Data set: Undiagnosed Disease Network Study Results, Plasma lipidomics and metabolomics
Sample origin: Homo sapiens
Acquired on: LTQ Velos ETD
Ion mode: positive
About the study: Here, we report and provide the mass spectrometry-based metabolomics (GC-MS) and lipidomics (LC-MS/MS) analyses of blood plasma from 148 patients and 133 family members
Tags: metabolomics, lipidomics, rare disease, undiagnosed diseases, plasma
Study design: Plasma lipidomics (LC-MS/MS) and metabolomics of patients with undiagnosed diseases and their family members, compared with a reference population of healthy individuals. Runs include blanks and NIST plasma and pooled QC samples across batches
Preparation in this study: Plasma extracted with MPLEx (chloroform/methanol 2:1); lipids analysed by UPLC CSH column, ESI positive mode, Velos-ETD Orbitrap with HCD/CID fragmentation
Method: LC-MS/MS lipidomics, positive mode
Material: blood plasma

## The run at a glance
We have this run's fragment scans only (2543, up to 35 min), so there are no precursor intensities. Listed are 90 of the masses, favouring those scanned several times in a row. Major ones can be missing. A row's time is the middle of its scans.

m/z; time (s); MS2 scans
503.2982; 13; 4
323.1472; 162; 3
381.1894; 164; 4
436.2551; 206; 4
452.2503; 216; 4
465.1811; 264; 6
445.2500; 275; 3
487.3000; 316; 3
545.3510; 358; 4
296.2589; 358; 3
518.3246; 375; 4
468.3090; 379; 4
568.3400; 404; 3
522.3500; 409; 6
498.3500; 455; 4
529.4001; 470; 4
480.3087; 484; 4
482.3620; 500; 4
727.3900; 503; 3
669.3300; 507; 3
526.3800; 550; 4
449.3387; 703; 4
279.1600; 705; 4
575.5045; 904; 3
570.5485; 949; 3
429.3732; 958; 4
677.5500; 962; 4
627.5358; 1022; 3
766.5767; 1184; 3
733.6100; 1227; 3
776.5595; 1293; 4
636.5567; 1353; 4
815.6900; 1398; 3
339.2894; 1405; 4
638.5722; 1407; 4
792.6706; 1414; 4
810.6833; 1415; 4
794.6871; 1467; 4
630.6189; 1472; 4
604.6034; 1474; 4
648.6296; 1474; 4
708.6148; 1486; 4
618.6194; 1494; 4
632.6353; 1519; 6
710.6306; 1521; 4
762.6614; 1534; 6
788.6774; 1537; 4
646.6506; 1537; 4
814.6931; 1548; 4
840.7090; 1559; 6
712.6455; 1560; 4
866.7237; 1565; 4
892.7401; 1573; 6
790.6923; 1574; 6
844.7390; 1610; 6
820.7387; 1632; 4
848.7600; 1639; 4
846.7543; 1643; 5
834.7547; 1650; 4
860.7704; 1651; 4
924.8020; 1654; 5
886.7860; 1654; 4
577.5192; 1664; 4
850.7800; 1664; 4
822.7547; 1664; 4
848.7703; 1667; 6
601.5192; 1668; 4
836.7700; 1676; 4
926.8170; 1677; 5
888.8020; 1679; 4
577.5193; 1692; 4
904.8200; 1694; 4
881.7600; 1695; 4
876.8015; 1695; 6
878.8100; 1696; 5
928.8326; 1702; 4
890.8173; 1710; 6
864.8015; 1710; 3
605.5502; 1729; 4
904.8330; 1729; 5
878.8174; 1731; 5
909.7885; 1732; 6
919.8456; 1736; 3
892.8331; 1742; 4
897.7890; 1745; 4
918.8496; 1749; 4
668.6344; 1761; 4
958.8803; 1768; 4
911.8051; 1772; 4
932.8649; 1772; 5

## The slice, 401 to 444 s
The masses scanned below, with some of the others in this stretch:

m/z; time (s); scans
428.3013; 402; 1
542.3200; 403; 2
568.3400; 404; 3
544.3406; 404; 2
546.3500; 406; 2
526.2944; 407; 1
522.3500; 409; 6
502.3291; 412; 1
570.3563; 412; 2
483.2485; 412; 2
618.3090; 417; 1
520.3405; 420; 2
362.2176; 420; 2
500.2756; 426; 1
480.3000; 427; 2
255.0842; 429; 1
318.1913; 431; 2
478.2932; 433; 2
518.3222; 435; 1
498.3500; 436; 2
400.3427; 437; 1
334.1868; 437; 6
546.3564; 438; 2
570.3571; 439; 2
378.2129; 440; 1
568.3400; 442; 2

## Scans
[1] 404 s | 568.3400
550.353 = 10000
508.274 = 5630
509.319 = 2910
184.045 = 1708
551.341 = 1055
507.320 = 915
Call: Ion formula C30H51NO7P+; adduct and structure open. A better scan would help confirm this. Much of the strong signal is not assigned to this ion.

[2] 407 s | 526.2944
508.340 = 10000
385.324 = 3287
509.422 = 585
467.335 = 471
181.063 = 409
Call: Tentative composition C27H45NO7P+. A better scan would help confirm this.

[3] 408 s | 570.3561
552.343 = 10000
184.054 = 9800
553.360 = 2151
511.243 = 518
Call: Tentative composition C30H53NO7P+. A better scan would help confirm this.

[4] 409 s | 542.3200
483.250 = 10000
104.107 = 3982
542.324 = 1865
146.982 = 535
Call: Likely formula C26H50NO7P ([M+Na]+, ion C26H50NNaO7P+). Estimated probability 0.96. Likely class: Glycerophospholipids.
Fragment ions: m/z 104.107 C5H14NO+; m/z 146.982 C2H5NaO4P+; m/z 483.250 C23H41NaO7P+ (C3H9N lost); m/z 542.324 C26H50NNaO7P+ precursor

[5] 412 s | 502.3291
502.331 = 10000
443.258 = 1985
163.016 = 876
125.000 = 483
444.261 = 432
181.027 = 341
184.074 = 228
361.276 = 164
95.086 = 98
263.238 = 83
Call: Likely the lipid LPC O-18:4 (C26H48NO6P, [M+H]+). Estimated probability 0.87.
Fragment ions: m/z 95.086 C7H11+; m/z 125.000 C2H6O4P+; m/z 163.016 C5H8O4P+; m/z 181.027 C5H10O5P+; m/z 184.074 C5H15NO4P+; m/z 263.238 C18H31O+; m/z 361.276 C23H37O3+; m/z 443.258 C23H40O6P+ (C3H9N lost); m/z 502.331 C26H49NO6P+ precursor

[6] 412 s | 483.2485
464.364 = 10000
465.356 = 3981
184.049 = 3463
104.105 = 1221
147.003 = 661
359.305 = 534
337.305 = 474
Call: Tentative composition C23H41NaO7P+. Another ion of the same compound would help confirm this. Much of the strong signal is not assigned to this ion.

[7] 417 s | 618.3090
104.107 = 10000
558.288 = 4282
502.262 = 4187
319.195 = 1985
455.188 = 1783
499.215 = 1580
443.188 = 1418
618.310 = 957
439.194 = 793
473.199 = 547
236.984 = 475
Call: Neutral losses: C2H4O2 to 558.288. Fragments with one fitting formula: 104.107 C5H14NO+. Often a marker: 104.107 (choline); isomers are possible.

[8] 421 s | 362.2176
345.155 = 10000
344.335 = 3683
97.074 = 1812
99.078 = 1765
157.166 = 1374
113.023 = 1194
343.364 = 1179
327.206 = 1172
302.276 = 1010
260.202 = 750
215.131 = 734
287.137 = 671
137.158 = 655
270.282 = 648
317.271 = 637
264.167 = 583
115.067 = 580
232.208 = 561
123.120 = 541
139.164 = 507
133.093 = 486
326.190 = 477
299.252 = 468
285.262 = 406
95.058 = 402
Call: Ion formula C17H32NO7+; adduct and structure open. A better scan would help confirm this.

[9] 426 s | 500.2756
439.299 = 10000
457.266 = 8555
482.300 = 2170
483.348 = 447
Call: Ion formula C23H44NNaO7P+; adduct and structure open. A better scan would help confirm this.

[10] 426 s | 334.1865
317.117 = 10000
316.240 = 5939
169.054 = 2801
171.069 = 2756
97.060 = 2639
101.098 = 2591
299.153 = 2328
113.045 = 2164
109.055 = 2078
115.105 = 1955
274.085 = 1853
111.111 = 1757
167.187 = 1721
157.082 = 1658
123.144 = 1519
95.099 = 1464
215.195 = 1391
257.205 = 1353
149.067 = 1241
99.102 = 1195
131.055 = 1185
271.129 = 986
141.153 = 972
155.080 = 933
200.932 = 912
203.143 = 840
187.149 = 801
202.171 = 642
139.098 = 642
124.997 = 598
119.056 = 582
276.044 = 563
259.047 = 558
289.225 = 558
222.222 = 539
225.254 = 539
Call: Ion formula C15H28NO7+; adduct and structure open. A better scan would help confirm this.

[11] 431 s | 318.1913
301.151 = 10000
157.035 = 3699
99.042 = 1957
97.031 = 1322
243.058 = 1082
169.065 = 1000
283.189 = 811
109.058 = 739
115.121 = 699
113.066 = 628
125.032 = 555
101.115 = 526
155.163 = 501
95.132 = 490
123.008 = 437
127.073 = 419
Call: Tentative composition C15H28NO6+. A better scan would help confirm this.

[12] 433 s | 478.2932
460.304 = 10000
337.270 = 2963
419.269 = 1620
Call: Ion formula C23H45NO7P+; adduct and structure open. A better scan would help confirm this.

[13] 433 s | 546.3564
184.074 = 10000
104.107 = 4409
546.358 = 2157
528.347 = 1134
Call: Fragments are those of a lysophosphatidylcholine. Mass fits LPC 20:3, C28H52NO7P, as [M+H]+. The chain is known only by its carbons and double bonds.
Fragment ions: m/z 104.107 C5H14NO+; m/z 184.074 C5H15NO4P+; m/z 528.347 C28H51NO6P+ (H2O lost); m/z 546.358 C28H53NO7P+ precursor

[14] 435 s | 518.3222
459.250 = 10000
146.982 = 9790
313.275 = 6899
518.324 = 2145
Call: A weak lead: LPC 16:0, C24H50NO7P, [M+Na]+. Estimated probability 0.64.
Fragment ions: m/z 146.982 C2H5NaO4P+; m/z 313.275 C19H37O3+; m/z 459.250 C21H41NaO7P+ (C3H9N lost); m/z 518.324 C24H50NNaO7P+ precursor

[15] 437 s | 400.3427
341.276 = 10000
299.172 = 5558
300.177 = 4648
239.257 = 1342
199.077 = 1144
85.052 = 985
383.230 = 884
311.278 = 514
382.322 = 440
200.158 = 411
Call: Tentative composition C23H46NO4+. A better scan would help confirm this. Much of the strong signal is not assigned to this ion.

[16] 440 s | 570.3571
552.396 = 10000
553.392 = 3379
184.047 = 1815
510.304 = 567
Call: Ion formula C30H53NO7P+; adduct and structure open. A better scan would help confirm this. Much of the strong signal is not assigned to this ion.

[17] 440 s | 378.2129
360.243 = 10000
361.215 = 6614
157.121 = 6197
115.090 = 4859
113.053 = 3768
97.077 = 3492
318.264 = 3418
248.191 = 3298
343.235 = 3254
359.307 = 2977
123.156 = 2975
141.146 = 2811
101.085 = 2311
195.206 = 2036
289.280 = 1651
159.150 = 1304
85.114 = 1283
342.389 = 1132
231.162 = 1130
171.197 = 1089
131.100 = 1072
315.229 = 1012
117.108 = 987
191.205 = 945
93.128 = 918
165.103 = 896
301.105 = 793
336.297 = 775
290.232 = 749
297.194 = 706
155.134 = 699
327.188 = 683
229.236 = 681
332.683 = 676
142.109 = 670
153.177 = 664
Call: Fragments with one fitting formula: 165.103 C9H13N2O+, 159.150 C8H19N2O+.

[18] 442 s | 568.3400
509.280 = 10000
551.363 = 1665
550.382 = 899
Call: Appears at about the same time as scan 13, and the two masses fit one molecule, C28H52NO7P, as [M+H]+ there and [M+Na]+ here. That would make the ion C28H52NNaO7P+.

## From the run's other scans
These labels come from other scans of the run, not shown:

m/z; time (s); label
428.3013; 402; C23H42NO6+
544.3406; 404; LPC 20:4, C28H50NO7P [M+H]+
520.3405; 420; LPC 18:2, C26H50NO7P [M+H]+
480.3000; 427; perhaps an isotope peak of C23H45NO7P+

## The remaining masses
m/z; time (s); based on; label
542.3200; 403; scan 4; probably C26H50NO7P [M+Na]+
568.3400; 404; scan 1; probably C30H51NO7P+ (the spectrum may be mixed)
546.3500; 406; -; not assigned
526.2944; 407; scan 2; tentatively C27H45NO7P+
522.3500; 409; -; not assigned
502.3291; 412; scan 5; likely LPC O-18:4, C26H48NO6P [M+H]+
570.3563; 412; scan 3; tentatively C30H53NO7P+
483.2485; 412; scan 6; tentatively C23H41NaO7P+ (the spectrum may be mixed)
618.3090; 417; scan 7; not assigned
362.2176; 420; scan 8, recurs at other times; probably C17H32NO7+ (perhaps background, or a peak's tail)
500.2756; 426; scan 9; probably C23H44NNaO7P+
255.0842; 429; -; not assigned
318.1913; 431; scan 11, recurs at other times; tentatively C15H28NO6+ (perhaps background, or a peak's tail)
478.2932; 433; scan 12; probably C23H45NO7P+
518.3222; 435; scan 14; tentatively LPC 16:0, C24H50NO7P [M+Na]+
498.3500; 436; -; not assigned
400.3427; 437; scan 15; tentatively C23H46NO4+ (the spectrum may be mixed)
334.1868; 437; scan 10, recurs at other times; probably C15H28NO7+ (perhaps background, or a peak's tail)
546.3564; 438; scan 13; LPC 20:3, C28H52NO7P [M+H]+
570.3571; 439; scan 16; probably C30H53NO7P+ (the spectrum may be mixed)
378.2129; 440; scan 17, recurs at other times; not assigned (perhaps background, or a peak's tail)
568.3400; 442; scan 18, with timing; probably [M+Na]+ of the molecule that gives 546.3564 (LPC 20:3)

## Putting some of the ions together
- At 438 s, 2 masses probably come from one molecule, LPC 20:3 (C28H52NO7P): 546.3564 [M+H]+ and 568.3400 [M+Na]+.